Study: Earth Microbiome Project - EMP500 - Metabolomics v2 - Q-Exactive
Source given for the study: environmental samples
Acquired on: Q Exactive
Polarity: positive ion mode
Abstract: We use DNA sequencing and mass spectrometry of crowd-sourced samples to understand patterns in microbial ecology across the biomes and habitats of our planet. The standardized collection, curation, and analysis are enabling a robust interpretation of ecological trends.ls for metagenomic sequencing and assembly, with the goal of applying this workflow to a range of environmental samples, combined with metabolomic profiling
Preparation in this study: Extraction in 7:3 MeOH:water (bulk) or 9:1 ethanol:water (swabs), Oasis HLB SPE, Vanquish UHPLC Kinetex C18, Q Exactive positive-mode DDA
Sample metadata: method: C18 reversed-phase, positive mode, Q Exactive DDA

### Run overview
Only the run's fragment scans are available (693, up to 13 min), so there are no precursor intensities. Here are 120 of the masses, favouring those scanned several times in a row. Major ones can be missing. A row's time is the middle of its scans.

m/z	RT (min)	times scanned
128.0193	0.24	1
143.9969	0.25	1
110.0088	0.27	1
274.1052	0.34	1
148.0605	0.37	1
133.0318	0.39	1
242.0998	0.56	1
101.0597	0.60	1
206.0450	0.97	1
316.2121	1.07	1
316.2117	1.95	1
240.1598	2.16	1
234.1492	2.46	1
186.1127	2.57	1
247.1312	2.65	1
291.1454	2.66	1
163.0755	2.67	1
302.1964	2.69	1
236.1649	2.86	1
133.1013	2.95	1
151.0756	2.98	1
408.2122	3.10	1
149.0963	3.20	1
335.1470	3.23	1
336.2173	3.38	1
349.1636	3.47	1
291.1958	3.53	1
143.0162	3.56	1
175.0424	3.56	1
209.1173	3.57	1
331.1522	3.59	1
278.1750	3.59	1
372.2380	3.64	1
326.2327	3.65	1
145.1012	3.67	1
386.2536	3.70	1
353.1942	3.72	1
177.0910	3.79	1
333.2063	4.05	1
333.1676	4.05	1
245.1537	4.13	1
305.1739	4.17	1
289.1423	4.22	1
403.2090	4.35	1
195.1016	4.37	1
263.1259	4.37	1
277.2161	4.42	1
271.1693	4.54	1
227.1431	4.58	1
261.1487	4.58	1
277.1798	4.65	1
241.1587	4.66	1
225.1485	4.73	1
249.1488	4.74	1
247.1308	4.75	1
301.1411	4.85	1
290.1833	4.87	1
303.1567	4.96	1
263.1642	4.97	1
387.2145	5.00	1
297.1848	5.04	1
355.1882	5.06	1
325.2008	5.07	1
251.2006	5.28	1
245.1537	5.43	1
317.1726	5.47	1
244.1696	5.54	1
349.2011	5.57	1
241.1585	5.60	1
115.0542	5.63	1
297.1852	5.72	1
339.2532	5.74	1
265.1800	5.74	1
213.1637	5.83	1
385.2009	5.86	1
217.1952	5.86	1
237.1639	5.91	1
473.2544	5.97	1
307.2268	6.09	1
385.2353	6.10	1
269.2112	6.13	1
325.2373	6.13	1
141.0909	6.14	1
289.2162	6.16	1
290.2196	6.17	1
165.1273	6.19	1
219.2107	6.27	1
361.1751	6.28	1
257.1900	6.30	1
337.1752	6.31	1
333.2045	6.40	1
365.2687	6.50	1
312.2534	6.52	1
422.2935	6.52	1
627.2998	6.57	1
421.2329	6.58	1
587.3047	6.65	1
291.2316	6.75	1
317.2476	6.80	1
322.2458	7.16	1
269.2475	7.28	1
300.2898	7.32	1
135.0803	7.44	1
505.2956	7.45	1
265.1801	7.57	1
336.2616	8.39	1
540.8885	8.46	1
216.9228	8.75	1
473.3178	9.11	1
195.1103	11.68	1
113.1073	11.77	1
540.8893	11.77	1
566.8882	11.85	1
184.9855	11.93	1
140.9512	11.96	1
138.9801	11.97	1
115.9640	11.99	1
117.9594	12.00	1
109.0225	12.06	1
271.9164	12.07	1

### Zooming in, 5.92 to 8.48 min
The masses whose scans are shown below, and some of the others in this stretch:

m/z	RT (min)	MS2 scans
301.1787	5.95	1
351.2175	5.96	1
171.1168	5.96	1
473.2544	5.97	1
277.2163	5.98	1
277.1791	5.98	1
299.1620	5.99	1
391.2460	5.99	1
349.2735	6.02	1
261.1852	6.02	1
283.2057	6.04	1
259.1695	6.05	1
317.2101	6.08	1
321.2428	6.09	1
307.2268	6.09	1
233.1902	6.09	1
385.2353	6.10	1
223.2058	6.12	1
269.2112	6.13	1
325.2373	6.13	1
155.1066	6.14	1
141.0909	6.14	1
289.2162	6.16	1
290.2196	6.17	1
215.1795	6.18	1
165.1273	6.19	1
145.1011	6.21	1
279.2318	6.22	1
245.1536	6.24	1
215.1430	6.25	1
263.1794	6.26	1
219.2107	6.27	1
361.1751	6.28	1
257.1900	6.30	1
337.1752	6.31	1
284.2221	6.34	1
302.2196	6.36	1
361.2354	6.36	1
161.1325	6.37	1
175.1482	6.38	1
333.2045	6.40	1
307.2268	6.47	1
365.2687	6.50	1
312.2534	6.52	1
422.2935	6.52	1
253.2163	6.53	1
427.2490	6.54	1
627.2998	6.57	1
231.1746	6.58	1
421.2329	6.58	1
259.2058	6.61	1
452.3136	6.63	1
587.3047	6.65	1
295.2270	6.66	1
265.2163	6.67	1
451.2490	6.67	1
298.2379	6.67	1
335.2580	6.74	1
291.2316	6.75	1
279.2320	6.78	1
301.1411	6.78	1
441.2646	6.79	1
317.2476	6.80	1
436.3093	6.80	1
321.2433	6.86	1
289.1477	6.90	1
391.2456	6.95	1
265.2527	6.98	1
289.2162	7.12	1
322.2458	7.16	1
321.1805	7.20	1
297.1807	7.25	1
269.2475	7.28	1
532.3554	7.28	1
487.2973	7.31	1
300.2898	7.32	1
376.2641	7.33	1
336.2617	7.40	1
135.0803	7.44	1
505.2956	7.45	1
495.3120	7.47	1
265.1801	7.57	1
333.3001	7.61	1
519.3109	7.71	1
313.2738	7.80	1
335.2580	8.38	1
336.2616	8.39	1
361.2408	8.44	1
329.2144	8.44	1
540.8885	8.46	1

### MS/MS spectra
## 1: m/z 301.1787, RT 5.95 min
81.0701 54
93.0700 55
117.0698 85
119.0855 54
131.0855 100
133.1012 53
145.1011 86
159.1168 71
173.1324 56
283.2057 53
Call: Ion formula C19H25O3+; adduct and structure open.

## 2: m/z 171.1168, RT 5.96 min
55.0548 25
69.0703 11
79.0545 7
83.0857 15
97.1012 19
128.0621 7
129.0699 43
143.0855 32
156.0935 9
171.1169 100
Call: Losses from the precursor: C2H4 to 143.0855, C3H6 to 129.0699. Ion formula probably C13H15+.

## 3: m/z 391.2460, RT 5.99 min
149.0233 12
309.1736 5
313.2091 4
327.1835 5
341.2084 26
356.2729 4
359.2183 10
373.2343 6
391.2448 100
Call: Losses from the precursor: H2O to 373.2343. Likely formula C21H36O5 ([M+Na]+, ion C21H36NaO5+).

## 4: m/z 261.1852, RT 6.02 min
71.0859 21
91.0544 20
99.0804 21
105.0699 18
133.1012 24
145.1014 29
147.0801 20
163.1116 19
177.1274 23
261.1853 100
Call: A weak lead: FA 17:4;O, C17H26O3, [M+H-H2O]+.

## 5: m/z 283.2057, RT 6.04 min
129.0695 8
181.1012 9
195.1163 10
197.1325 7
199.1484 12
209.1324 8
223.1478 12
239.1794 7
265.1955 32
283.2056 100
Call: Ion formula C20H27O+; adduct and structure open.

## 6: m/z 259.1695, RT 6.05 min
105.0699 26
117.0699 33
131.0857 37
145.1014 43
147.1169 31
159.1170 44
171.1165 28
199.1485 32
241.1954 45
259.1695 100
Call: Losses from the precursor: C2H4O2 to 199.1485. Ion formula C17H23O2+; adduct and structure open.

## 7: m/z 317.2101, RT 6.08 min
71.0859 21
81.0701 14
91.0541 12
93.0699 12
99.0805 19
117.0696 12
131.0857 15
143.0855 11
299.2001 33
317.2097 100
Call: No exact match. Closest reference: FA 20:4;O ([M+H-H2O]+ 303.2319), shifted by +13.9793 (+O -H2). Ion formula C20H29O3+. The scaffold is a hypothesis.

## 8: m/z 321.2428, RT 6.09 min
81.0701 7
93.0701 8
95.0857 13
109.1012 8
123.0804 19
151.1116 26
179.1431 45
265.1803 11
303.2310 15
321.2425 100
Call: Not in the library, but it fragments like FA 18:4 offset by +44.0262 = +C2H4O. So [M+H]+ of C20H32O3. Treat the relationship as a lead only.

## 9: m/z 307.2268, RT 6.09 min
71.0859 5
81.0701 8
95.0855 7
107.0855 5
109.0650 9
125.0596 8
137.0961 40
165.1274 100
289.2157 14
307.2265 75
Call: Ion formula C19H31O3+; adduct and structure open.

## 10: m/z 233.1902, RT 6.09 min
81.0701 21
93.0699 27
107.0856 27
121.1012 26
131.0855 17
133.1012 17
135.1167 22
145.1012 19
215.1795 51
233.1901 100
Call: Ion formula C16H25O+; adduct and structure open.

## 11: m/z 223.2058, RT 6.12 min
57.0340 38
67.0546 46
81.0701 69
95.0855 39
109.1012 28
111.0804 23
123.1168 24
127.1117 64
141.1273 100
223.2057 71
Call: Ion formula C15H27O+; adduct and structure open.

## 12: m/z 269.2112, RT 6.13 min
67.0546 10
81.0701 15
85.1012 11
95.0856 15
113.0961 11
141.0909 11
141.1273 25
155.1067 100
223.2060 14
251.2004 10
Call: Ion formula C16H29O3+; adduct and structure open.

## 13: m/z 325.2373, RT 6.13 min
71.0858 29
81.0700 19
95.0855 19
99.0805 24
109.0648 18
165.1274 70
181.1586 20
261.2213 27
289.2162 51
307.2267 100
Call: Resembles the [M+H]+ spectrum of FA 18:2;O (m/z 297.2424); the precursor differs by +CO. That gives C19H32O4 ([M+H]+). The link is tentative.

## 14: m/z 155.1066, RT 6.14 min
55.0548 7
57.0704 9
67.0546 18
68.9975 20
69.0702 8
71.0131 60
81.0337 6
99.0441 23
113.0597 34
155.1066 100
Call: Ion formula C9H15O2+; adduct and structure open.

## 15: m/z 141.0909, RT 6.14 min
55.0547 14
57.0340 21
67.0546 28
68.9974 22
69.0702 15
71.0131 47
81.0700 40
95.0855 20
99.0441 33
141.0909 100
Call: Ion formula C8H13O2+; adduct and structure open.
Candidates for C8H12O2 [M+H]+, with the chance of each:
  oct-1-ene-1,3-dione, CCCCCC(=O)C=C=O, p=0.18
  2,2-diethylcyclobutane-1,3-dione, CCC1(CC)C(=O)CC1=O, p=0.05
  not listed, p=0.77

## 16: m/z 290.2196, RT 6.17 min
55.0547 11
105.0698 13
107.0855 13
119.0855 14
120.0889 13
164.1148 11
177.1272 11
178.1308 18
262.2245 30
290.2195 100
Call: Losses from the precursor: CO to 262.2245. Ion formula C19H29O2+; adduct and structure open. The selected precursor is its M+1 isotope peak.

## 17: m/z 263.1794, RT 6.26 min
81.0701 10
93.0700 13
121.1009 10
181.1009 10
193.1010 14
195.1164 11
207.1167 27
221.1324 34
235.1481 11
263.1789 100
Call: Losses from the precursor: C2H4 to 235.1481, C3H6 to 221.1324, C4H8 to 207.1167, C5H8 to 195.1164. Ion formula probably C20H23+.

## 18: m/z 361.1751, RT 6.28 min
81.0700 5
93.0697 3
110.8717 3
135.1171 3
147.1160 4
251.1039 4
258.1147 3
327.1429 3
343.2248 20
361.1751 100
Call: Fragments with one fitting formula: 135.1171 C10H15+, 93.0697 C7H9+, 81.0700 C6H9+.

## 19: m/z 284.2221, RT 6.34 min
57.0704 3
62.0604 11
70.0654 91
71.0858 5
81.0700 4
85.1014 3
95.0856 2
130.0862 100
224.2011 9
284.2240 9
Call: Likely formula C16H29NO3 ([M+H]+, ion C16H30NO3+).

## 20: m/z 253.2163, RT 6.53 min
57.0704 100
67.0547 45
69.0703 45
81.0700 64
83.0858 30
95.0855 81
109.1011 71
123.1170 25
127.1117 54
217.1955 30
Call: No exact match. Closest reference: FA 18:1 ([M+H]+ 283.2632), shifted by -30.0470 (-C2H6). Likely C16H28O2, observed as [M+H]+. Treat the relationship as a lead only.

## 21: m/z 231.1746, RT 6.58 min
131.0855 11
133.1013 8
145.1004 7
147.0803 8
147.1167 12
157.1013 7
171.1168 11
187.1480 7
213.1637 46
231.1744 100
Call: Level 3: related to the [M+H-2H2O]+ ion of 5-hydroxyculmorin, CC1(C)C(O)CCC2(C)C3C(O)CC2(C)C(O)C31, with +C (+12.0000 Da). That gives C16H23O+. The formula is firmer than the structure.

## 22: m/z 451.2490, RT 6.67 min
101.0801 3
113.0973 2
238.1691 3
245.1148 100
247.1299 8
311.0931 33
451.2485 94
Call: Candidate ion formulas, none certain: C23H40NaO5S+ 0.17.

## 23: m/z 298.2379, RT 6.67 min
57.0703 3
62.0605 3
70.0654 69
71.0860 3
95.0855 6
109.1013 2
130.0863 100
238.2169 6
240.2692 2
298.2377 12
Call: Ion formula C17H32NO3+; adduct and structure open.

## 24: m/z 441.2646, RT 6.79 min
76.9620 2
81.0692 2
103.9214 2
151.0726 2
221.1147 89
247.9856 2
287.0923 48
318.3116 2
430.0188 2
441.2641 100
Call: Unknown.

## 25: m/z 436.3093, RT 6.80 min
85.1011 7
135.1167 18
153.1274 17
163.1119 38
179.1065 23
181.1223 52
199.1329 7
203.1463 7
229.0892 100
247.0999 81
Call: Fragments with one fitting formula: 163.1119 C11H15O+, 153.1274 C10H17O+, 135.1167 C10H15+, 85.1011 C6H13+. Candidate ion formulas, none certain: C22H46NO5S+ 0.53.

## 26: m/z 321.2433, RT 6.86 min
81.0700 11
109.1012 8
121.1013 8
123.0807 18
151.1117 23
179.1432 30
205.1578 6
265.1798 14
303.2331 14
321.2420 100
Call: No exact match. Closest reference: FA 18:3;O ([M+H-H2O]+ 277.2162), shifted by +44.0262 (+C2H4O). That gives C20H33O3+. Treat the relationship as a lead only.

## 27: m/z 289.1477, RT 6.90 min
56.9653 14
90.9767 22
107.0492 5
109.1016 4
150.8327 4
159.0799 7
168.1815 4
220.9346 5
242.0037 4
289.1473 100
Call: Fragments with one fitting formula: 109.1016 C8H13+.

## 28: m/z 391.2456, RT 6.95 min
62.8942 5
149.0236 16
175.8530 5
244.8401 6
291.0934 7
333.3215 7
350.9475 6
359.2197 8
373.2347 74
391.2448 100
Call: Likely formula C21H36O5 ([M+Na]+, ion C21H36NaO5+).
Candidates for C21H36O5 [M+Na]+, with the chance of each:
  CCCCC(O)CC=CC1C(O)CC(=O)C1CCCCCCC(=O)OC, p=0.10
  Carboprost, CCCCCC(C)(O)C=CC1C(O)CC(O)C1CC=CCCCC(=O)O, p=0.09
  CCCC(C)(O)CC=CC1C(O)CC(=O)C1CCCCCCC(=O)OC, p=0.04
  CCCCC(C)(O)CC=CC1C(O)CC(=O)C1CCCCCC(=O)OC, p=0.03
  CCCCCC(O)C=CC1C(O)CC(=O)C1CCCCCCC(=O)OC, p=0.03
  not listed, p=0.71

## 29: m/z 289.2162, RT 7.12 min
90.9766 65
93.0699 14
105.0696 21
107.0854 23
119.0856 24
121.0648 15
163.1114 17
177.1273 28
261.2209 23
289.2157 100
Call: Losses from the precursor: CO to 261.2209. Ion formula C19H29O2+; adduct and structure open.

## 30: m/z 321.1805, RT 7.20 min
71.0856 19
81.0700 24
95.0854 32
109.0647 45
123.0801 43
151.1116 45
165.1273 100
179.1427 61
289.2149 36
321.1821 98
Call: Fragments with one fitting formula: 165.1273 C11H17O+, 151.1116 C10H15O+, 123.0801 C8H11O+, 109.0647 C7H9O+, 95.0854 C7H11+. Candidate ion formulas, none certain: C17H25N2O4+ 0.30.

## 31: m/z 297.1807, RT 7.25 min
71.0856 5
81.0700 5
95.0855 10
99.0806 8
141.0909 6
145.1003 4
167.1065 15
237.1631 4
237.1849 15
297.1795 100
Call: Ion formula probably C15H25N2O4+. This spectrum alone may not be enough to confirm it.

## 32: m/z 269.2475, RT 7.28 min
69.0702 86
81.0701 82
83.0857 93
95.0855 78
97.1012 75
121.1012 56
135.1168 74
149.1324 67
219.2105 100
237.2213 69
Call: Ion formula C17H33O2+; adduct and structure open. Likely class: Fatty Acyls.
Candidates for C17H34O3 [M+H-H2O]+, with the chance of each:
  methyl 7-hydroxyhexadecanoate, CCCCCCCCCC(O)CCCCCC(=O)OC, p=0.07
  methyl 10-hydroxyhexadecanoate, CCCCCCC(O)CCCCCCCCC(=O)OC, p=0.07
  methyl 8-hydroxyhexadecanoate, CCCCCCCCC(O)CCCCCCC(=O)OC, p=0.06
  methyl 6-hydroxyhexadecanoate, CCCCCCCCCCC(O)CCCCC(=O)OC, p=0.05
  methyl 9-hydroxyhexadecanoate, CCCCCCCC(O)CCCCCCCC(=O)OC, p=0.03
  not listed, p=0.72

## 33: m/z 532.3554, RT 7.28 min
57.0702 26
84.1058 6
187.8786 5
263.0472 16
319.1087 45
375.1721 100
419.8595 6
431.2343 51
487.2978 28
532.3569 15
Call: Losses from the precursor: C2H7N to 487.2978. Fragments with one fitting formula: 57.0702 C4H9+. Candidate ion formulas, none certain: C31H51NO4P+ 0.77. Top candidate: [M+H]+ of C31H50NO4P.

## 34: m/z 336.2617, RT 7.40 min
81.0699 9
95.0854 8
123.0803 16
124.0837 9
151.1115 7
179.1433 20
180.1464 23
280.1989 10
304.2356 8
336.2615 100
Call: Losses from the precursor: CH4O to 304.2356, C4H8 to 280.1989. Fragments with one fitting formula: 123.0803 C8H11O+, 95.0854 C7H11+, 81.0699 C6H9+.

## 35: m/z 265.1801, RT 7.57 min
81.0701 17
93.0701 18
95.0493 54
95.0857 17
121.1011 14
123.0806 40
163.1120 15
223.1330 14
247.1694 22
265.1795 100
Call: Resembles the [M+H-H2O]+ spectrum of FA 18:3;O2 (m/z 293.2111); the precursor differs by -C2H4. Ion formula C16H25O3+. The formula is firmer than the structure.

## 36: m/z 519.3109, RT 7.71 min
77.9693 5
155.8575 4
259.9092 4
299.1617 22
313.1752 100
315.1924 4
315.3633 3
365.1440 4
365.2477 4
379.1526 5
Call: Ion formula probably C33H43O5+. This scan alone may not settle the call. Some main peaks are unassigned, so the spectrum may be mixed.

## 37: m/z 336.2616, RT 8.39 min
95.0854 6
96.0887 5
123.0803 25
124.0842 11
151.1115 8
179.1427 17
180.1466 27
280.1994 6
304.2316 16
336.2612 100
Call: Losses from the precursor: C4H8 to 280.1994. Ion formula probably C21H35O3+. The selected precursor is its M+1 isotope peak.

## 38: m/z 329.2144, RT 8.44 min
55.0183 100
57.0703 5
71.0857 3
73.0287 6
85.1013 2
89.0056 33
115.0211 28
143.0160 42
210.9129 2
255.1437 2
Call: Fragments with one fitting formula: 73.0287 C3H5O2+, 57.0703 C4H9+, 55.0183 C3H3O+. Candidate ion formulas, none certain: C18H33O3S+ 0.90.

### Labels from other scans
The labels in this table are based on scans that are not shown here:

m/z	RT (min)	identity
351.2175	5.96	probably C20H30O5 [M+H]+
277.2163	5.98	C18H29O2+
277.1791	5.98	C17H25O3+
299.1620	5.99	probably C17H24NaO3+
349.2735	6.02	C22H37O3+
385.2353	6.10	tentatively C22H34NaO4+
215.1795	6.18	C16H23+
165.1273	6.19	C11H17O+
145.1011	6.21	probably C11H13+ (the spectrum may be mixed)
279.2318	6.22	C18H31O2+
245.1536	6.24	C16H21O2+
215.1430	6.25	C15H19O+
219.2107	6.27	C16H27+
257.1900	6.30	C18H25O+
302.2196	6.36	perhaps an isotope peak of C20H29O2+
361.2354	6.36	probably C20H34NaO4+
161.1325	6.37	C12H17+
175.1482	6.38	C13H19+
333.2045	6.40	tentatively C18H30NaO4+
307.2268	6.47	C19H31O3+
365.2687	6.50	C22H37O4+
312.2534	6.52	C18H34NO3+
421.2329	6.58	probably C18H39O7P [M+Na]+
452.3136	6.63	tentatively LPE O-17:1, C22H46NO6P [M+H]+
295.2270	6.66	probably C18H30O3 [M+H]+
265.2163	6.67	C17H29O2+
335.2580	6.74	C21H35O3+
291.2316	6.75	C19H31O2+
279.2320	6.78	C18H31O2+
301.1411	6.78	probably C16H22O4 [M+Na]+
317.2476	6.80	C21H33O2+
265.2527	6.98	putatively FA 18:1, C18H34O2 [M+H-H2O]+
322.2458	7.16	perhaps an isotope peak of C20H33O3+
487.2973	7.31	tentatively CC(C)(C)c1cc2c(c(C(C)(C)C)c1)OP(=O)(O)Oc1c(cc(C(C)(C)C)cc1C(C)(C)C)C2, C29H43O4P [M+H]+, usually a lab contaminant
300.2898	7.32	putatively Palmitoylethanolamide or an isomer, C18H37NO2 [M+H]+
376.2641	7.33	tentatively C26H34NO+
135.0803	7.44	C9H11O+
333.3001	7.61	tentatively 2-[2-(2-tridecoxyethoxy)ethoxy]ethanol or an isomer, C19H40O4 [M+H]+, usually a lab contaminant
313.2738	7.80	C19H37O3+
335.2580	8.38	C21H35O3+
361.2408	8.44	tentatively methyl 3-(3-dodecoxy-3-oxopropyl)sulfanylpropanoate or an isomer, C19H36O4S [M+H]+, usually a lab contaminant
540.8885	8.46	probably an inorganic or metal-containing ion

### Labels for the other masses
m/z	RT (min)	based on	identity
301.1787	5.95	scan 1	C19H25O3+
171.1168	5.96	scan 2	tentatively C13H15+
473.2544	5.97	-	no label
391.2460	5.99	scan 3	probably C21H36O5 [M+Na]+
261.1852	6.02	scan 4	tentatively FA 17:4;O, C17H26O3 [M+H-H2O]+
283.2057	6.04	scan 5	C20H27O+
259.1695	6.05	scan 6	C17H23O2+
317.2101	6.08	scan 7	C20H29O3+
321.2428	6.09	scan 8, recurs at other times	probably C20H32O3 [M+H]+ (perhaps background, or a peak's tail)
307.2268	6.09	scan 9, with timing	probably [M+H-H2O]+ of the molecule that gives 325.2373 (C19H32O4)
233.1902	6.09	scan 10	C16H25O+
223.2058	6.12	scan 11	C15H27O+
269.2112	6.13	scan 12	C16H29O3+
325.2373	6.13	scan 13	probably C19H32O4 [M+H]+
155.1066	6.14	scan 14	C9H15O2+
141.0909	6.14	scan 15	C8H13O2+
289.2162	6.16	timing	probably [M+H-2H2O]+ of the molecule that gives 325.2373 (C19H32O4)
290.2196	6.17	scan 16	perhaps an isotope peak of C19H29O2+
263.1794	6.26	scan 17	tentatively C20H23+
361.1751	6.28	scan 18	no label
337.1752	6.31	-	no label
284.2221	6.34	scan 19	probably C16H29NO3 [M+H]+
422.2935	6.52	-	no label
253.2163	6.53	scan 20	probably C16H28O2 [M+H]+
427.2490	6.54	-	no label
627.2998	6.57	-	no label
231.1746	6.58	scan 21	C16H23O+
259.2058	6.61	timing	probably [M+H-2H2O]+ of the molecule that gives 295.2270 (C18H30O3)
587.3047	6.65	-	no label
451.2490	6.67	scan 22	no label
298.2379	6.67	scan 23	C17H32NO3+
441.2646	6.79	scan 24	no label
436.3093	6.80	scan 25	no label
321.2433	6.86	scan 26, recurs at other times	C20H33O3+ (perhaps background, or a peak's tail)
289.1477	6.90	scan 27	no label
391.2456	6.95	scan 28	probably C21H36O5 [M+Na]+
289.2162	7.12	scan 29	C19H29O2+
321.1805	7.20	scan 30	no label
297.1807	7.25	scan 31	tentatively C15H25N2O4+
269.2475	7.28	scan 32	C17H33O2+
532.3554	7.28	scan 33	no label
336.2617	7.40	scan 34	no label
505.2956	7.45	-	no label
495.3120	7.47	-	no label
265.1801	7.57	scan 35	C16H25O3+
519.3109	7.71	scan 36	tentatively C33H43O5+ (the spectrum may be mixed)
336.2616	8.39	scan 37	perhaps an isotope peak of C21H35O3+
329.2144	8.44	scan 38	no label

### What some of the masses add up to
- At 6.13 min, 3 masses probably come from one molecule, C19H32O4: 325.2373 [M+H]+, 307.2268 [M+H-H2O]+ and 289.2162 [M+H-2H2O]+.
- At 6.66 min, 2 masses probably come from one molecule, C18H30O3: 295.2270 [M+H]+ and 259.2058 [M+H-2H2O]+.